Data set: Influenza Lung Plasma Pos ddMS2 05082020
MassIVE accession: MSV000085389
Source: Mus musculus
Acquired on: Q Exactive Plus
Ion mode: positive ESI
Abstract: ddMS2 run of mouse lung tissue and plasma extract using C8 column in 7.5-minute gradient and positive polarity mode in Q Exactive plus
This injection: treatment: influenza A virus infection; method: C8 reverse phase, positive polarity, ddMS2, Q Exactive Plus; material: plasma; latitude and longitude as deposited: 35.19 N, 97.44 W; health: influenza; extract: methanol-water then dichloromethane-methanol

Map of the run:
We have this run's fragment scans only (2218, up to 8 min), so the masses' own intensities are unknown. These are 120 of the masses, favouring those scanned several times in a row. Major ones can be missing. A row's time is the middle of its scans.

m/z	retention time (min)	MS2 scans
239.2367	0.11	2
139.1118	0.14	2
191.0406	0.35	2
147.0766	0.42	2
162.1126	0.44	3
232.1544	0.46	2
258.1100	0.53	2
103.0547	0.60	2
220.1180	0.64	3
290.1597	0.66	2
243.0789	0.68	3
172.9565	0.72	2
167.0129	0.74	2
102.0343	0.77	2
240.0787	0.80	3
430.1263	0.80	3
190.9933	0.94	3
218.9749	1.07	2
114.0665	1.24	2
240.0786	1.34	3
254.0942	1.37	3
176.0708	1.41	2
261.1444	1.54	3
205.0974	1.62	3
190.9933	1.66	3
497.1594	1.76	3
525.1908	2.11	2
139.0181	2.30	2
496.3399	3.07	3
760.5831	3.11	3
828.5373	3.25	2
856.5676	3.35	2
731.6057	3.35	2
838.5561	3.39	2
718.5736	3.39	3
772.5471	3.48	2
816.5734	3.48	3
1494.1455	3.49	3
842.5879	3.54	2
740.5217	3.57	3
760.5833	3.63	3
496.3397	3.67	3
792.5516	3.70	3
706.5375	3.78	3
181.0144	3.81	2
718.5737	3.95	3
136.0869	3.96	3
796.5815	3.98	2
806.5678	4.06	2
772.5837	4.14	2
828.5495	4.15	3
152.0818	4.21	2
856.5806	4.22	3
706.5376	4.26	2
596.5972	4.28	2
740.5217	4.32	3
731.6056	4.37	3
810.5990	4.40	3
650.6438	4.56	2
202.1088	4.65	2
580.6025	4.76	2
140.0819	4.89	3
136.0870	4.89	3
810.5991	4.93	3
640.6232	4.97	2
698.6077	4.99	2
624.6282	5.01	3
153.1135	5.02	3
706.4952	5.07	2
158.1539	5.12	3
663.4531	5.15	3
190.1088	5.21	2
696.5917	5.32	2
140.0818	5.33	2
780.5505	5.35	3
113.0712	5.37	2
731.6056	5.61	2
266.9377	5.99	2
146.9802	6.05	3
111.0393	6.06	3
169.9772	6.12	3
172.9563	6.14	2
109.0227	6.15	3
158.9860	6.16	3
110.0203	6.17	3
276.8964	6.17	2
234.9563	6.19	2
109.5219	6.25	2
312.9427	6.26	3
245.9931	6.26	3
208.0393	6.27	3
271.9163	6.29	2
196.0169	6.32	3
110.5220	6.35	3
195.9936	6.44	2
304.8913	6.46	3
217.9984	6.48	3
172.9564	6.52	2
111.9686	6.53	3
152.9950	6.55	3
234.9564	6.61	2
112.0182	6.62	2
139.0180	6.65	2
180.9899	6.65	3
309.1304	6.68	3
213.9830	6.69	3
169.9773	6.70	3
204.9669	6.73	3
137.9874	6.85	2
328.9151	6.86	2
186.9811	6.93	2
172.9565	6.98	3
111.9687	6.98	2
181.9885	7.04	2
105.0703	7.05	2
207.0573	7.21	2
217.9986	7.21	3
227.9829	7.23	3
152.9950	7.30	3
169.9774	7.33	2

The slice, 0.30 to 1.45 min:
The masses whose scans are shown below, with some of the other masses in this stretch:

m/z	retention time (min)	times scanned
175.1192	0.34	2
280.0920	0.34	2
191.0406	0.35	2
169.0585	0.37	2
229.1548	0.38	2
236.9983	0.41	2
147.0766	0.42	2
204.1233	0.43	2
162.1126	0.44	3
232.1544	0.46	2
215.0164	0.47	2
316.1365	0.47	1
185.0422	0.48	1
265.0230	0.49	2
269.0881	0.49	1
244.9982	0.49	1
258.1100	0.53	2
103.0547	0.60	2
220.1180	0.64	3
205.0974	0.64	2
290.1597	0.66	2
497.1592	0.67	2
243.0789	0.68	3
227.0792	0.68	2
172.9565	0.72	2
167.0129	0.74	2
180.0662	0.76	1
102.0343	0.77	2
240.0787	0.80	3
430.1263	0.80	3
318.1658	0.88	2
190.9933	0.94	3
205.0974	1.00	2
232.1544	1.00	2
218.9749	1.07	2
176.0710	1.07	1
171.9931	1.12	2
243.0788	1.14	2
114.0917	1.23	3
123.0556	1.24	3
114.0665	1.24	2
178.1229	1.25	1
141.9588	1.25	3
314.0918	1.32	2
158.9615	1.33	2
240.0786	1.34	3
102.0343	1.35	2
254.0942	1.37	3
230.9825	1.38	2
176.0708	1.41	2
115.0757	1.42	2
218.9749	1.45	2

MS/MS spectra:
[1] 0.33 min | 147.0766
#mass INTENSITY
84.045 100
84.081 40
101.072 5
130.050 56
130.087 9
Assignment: [M+H]+ of Glutamine (C5H10N2O3); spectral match. N=C(O)CCC(N)C(=O)O.
Peaks:
  130.050 = C5H8NO3+ (loss of NH3)
  101.072 = C4H9N2O+ (loss of CH2O2)
  84.045 = C4H6NO+ (loss of CH5NO2)

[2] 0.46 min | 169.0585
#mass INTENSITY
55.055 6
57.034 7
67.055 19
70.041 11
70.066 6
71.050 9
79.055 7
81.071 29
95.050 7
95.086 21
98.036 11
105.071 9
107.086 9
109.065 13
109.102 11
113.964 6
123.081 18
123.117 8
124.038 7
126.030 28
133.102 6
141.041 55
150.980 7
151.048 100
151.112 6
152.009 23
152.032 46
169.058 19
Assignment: Appears at about the same time as scan 1, and together they fit one molecule, C5H10N2O3, as [M+H]+ there and [M+Na]+ here. That would make the ion C5H10N2NaO3+.
Structure candidates for C5H10N2O3 [M+Na]+, most likely first:
  Glutamine, NC(=O)CCC(N)C(=O)O (43%)
  not listed (57%)
Peaks:
  169.058 = C5H10N2NaO3+ (precursor)
  152.032 = C5H7NNaO3+ (loss of NH3)
  151.048 = C5H8N2NaO2+ (loss of H2O)
  124.038 = C4H7NNaO2+ (loss of CH3NO)
  71.050 = C4H7O+ (loss of CH3N2NaO2)
  70.066 = C4H8N+ (loss of CH2NNaO3)
  67.055 = C5H7+ (loss of H3N2NaO3)
  57.034 = C3H5O+ (loss of C2H5N2NaO2)
  55.055 = C4H7+ (loss of CH3N2NaO3)

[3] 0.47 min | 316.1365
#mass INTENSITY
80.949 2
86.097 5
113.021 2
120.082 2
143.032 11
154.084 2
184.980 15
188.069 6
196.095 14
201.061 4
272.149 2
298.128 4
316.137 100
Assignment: Likely formula C12H23NO7 ([M+Na]+, ion C12H23NNaO7+). (p = 0.91). Likely class: Carboxylic acids and derivatives. A better scan would help confirm this.
Structure candidates for C12H23NO7 [M+Na]+, most likely first:
  CC(C)CC(NC(C=O)C(O)C(O)C(O)CO)C(=O)O (8%)
  CCC(C)C(NC(C=O)C(O)C(O)C(O)CO)C(=O)O (in silico) (7%)
  not listed (85%)
Peaks:
  316.137 = C12H23NNaO7+ (precursor)
  298.128 = C12H21NNaO6+ (loss of H2O)
  272.149 = C11H23NNaO5+ (loss of CO2)
  196.095 = C8H15NNaO3+ (loss of C4H8O4)
  154.084 = C6H13NNaO2+ (loss of C6H10O5)
  143.032 = C4H8NaO4+ (loss of C8H15NO3)
  120.082 = C8H10N+
  113.021 = C3H6NaO3+
  86.097 = C5H12N+

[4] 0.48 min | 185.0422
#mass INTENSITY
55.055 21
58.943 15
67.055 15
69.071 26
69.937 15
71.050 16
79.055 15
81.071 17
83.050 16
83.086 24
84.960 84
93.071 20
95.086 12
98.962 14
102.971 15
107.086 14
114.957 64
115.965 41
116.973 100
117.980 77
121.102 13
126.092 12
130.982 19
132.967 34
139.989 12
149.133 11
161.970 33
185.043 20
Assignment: Best ion formula, uncertain: C6H10NaO5+. Possibly formed in the source. Much of the strong signal is not assigned to this ion.

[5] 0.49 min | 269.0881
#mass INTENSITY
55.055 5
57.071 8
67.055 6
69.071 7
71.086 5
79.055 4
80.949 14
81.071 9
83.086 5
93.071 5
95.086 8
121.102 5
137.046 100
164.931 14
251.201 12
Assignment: Likely formula C10H12N4O5 ([M+H]+, ion C10H13N4O5+). (p = 0.95).
Structure candidates for C10H12N4O5 [M+H]+, most likely first:
  Inosine, O=c1nc[nH]c2c1ncn2C1OC(CO)C(O)C1O (25%)
  Allopurinol riboside, OCC1OC(n2ncc3c(O)ncnc32)C(O)C1O (16%)
  not listed (59%)
Peaks:
  137.046 = C5H5N4O+ (loss of C5H8O4)
  95.086 = C7H11+ (loss of C3H2N4O5)
  93.071 = C7H9+ (loss of C3H4N4O5)
  83.086 = C6H11+ (loss of C4H2N4O5)
  81.071 = C6H9+ (loss of C4H4N4O5)
  79.055 = C6H7+ (loss of C4H6N4O5)
  69.071 = C5H9+
  67.055 = C5H7+
  57.071 = C4H9+
  55.055 = C4H7+

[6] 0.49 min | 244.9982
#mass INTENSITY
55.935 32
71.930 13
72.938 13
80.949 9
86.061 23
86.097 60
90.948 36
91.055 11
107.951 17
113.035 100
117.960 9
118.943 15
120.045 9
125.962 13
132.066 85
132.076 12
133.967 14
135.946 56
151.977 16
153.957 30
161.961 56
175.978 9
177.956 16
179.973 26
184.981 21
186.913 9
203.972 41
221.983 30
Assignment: Likely inorganic or metal-containing ion. (p = 0.80)

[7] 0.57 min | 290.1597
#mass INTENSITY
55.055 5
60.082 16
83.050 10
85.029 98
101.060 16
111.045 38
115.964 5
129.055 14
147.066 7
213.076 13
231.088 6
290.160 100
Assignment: Lipid CAR 6:1;O2 (C13H23NO6, [M+H]+), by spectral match.
Peaks:
  290.160 = C13H24NO6+ (precursor)
  231.088 = C10H15O6+ (loss of C3H9N)
  213.076 = C10H13O5+
  129.055 = C6H9O3+ (loss of C7H15NO3)
  111.045 = C6H7O2+ (loss of C7H17NO4)
  101.060 = C5H9O2+ (loss of C8H15NO4)
  85.029 = C4H5O2+
  83.050 = C5H7O+
  60.082 = C3H10N+
  55.055 = C4H7+

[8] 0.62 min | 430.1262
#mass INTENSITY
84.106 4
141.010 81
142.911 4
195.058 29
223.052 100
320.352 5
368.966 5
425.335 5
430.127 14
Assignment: Tentative formulas, best first: C18H25NO9P+, score 0.21. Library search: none.

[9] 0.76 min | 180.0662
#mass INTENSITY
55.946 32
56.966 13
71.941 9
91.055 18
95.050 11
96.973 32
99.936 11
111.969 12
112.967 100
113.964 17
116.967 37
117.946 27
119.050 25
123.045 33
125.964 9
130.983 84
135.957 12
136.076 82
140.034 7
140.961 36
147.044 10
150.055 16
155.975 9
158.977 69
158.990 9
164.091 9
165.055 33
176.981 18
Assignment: Best ion formula, uncertain: C9H10NO3+. A better scan would help confirm this. Much of the strong signal is not assigned to this ion.

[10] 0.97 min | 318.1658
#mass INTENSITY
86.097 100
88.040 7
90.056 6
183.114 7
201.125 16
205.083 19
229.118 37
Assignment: Likely formula C13H23N3O6 ([M+H]+, ion C13H24N3O6+). (p = 0.99). Likely class: Polypeptides.
Structure candidates for C13H23N3O6 [M+H]+, most likely first:
  Ile-Asp-Ala, CCC(C)C(N)C(=O)NC(CC(=O)O)C(=O)NC(C)C(=O)O (43%)
  Leu-Asp-Ala, CC(C)CC(N)C(=O)NC(CC(=O)O)C(=O)NC(C)C(=O)O (9%)
  not listed (48%)
Peaks:
  205.083 = C7H13N2O5+ (loss of C6H11NO)
  201.125 = C9H17N2O3+ (loss of C4H7NO3)
  183.114 = C9H15N2O2+ (loss of C4H9NO4)
  90.056 = C3H8NO2+
  88.040 = C3H6NO2+
  86.097 = C5H12N+

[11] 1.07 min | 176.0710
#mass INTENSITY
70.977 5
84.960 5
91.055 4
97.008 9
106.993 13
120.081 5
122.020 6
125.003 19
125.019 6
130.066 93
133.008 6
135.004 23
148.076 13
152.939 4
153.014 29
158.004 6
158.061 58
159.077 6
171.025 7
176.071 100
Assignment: Likely formula C10H9NO2 ([M+H]+, ion C10H10NO2+). (p = 0.90).
Structure candidates for C10H9NO2 [M+H]+, most likely first:
  Indole-3-acetic acid, O=C(O)Cc1c[nH]c2ccccc12 (11%)
  7-hydroxy-4-methyl-1H-quinolin-2-one, Cc1cc(=O)[nH]c2cc(O)ccc12 (5%)
  not listed (84%)
Peaks:
  176.071 = C10H10NO2+ (precursor)
  158.061 = C10H8NO+ (loss of H2O)
  148.076 = C9H10NO+ (loss of CO)
  130.066 = C9H8N+ (loss of CH2O2)
  120.081 = C8H10N+ (loss of C2O2)
  91.055 = C7H7+ (loss of C3H3NO2)

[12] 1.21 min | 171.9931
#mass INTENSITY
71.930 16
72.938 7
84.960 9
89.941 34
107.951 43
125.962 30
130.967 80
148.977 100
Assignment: Likely inorganic or metal-containing ion. (p = 0.80)

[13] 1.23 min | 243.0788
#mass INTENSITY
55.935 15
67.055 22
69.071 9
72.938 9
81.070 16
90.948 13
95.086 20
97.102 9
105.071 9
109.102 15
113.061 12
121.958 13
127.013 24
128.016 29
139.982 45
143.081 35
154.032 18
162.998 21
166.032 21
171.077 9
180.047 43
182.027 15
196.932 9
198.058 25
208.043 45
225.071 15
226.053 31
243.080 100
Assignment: Probably not a sample metabolite as such: iron adduct ion, FeC9H19N2O2+. A better scan would help confirm this. (p = 0.87)

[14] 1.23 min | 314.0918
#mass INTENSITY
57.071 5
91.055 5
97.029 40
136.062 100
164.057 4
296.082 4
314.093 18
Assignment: [M+H]+ of C11H15N5O4S, probably 5'-Deoxy-5'-(methylsulfinyl)adenosine, C[S+]([O-])CC1OC(n2cnc3c(N)ncnc32)C(O)C1O. (p = 0.71). Likely class: 5'-deoxyribonucleosides.
Structure candidates for C11H15N5O4S [M+H]+, most likely first:
  5'-Deoxy-5'-(methylsulfinyl)adenosine, C[S+]([O-])CC1OC(n2cnc3c(N)ncnc32)C(O)C1O (71%)
  not listed (29%)
Peaks:
  314.093 = C11H16N5O4S+ (precursor)
  296.082 = C11H14N5O3S+ (loss of H2O)
  164.057 = C6H6N5O+ (loss of C5H10O3S)
  136.062 = C5H6N5+ protonated adenine
  97.029 = C5H5O2+
  91.055 = C7H7+
  57.071 = C4H9+

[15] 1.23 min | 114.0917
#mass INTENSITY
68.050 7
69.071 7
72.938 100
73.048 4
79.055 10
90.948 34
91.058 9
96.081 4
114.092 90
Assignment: Ion formula C6H12NO+; adduct and structure open.

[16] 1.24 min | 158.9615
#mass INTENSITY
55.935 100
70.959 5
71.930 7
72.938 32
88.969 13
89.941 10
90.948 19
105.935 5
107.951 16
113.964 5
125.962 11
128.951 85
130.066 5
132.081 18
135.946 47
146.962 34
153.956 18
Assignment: Likely salt cluster ion. (p = 0.80)

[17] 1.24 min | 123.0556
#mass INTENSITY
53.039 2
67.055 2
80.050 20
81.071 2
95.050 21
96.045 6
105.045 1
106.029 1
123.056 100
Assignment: Ion formula C6H7N2O+; adduct and structure open. (p = 1.00). Likely class: Pyridines and derivatives.
Peaks:
  123.056 = C6H7N2O+ (precursor)
  106.029 = C6H4NO+ (loss of NH3)
  105.045 = C6H5N2+ (loss of H2O)
  96.045 = C5H6NO+ (loss of HCN)
  80.050 = C5H6N+ (loss of HNCO)
  67.055 = C5H7+ (loss of CN2O)
  53.039 = C4H5+ (loss of C2H2N2O)

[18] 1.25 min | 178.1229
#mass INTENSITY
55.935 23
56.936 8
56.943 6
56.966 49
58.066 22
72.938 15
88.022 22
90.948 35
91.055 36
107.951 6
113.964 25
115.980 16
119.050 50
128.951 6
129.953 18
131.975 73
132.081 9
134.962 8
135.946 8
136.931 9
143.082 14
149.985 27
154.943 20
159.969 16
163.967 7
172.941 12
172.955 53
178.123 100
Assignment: Best ion formula, uncertain: C11H16NO+. A better scan would help confirm this. Much of the strong signal is not assigned to this ion.

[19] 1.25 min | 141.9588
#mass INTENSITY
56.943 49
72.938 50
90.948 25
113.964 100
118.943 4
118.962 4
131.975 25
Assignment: Likely inorganic or metal-containing ion. (p = 0.80)

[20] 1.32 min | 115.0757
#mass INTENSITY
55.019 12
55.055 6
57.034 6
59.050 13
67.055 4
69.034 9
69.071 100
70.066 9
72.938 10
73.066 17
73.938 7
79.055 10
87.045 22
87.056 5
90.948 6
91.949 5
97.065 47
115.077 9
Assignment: Likely formula C6H10O2 ([M+H]+, ion C6H11O2+). (p = 0.96). Likely class: Lactones.
Peaks:
  115.077 = C6H11O2+ (precursor)
  97.065 = C6H9O+ (loss of H2O)
  87.045 = C4H7O2+ (loss of C2H4)
  79.055 = C6H7+ (loss of 2 H2O)
  73.066 = C4H9O+ (loss of C2H2O)
  69.071 = C5H9+ (loss of CH2O2)
  69.034 = C4H5O+ (loss of C2H6O)
  67.055 = C5H7+ (loss of CH4O2)
  59.050 = C3H7O+ (loss of C3H4O)
  57.034 = C3H5O+ (loss of C3H6O)
  55.055 = C4H7+ (loss of C2H4O2)
  55.019 = C3H3O+ (loss of C3H8O)

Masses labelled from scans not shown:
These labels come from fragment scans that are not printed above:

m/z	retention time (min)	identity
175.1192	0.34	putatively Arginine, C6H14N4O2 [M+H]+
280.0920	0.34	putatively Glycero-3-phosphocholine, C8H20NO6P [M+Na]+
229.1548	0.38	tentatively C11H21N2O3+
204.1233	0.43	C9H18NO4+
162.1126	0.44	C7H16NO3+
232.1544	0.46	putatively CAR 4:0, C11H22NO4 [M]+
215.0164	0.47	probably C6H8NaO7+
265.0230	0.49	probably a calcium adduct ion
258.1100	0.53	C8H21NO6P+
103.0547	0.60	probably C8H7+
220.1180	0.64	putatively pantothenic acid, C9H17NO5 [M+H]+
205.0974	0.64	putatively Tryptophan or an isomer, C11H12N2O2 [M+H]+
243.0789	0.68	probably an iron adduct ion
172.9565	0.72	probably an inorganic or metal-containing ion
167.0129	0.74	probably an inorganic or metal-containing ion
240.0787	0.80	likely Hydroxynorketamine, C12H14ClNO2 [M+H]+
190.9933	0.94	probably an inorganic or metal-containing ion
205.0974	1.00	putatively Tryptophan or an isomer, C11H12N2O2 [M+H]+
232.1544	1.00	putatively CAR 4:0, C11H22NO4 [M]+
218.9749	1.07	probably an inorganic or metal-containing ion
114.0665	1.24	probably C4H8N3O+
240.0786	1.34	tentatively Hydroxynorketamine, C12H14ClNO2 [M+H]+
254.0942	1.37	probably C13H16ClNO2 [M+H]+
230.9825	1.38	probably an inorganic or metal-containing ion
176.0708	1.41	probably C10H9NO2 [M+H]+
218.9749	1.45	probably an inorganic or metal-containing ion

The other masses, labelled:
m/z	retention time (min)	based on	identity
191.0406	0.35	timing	probably [M+2Na-H]+ of the molecule that gives 147.0766 (putatively Glutamine)
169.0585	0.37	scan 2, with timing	probably [M+Na]+ of the molecule that gives 147.0766 (putatively Glutamine)
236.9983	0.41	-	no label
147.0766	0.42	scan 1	putatively Glutamine, C5H10N2O3 [M+H]+
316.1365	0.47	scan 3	probably C12H23NO7 [M+Na]+
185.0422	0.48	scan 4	tentatively C6H10NaO5+ (the spectrum may be mixed)
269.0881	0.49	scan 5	probably C10H12N4O5 [M+H]+
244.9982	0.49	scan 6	probably an inorganic or metal-containing ion
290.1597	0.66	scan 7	putatively CAR 6:1;O2, C13H23NO6 [M+H]+
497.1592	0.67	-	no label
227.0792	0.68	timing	probably [M+Na]+ of the molecule that gives 205.0974 (putatively Tryptophan or an isomer)
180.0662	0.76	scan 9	tentatively C9H10NO3+ (the spectrum may be mixed)
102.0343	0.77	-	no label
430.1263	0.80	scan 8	no label
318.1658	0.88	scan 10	probably C13H23N3O6 [M+H]+
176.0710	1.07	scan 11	probably C10H9NO2 [M+H]+
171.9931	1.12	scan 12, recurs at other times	probably an inorganic or metal-containing ion (perhaps background, or a peak's tail)
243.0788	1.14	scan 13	probably an iron adduct ion
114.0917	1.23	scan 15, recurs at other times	probably C6H12NO+ (perhaps background, or a peak's tail)
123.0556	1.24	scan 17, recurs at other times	C6H7N2O+ (perhaps background, or a peak's tail)
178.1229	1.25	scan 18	tentatively C11H16NO+ (the spectrum may be mixed)
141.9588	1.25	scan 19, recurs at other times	probably an inorganic or metal-containing ion (perhaps background, or a peak's tail)
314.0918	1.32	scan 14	likely 5'-Deoxy-5'-(methylsulfinyl)adenosine, C11H15N5O4S [M+H]+
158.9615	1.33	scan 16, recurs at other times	probably a salt cluster ion (perhaps background, or a peak's tail)
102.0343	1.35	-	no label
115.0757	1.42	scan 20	probably C6H10O2 [M+H]+

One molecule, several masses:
- At 0.42 min, 3 masses probably come from one molecule, putatively Glutamine (C5H10N2O3): 147.0766 [M+H]+, 169.0585 [M+Na]+ and 191.0406 [M+2Na-H]+.
- At 0.64 min, 2 masses probably come from one molecule, putatively Tryptophan or an isomer (C11H12N2O2): 205.0974 [M+H]+ and 227.0792 [M+Na]+.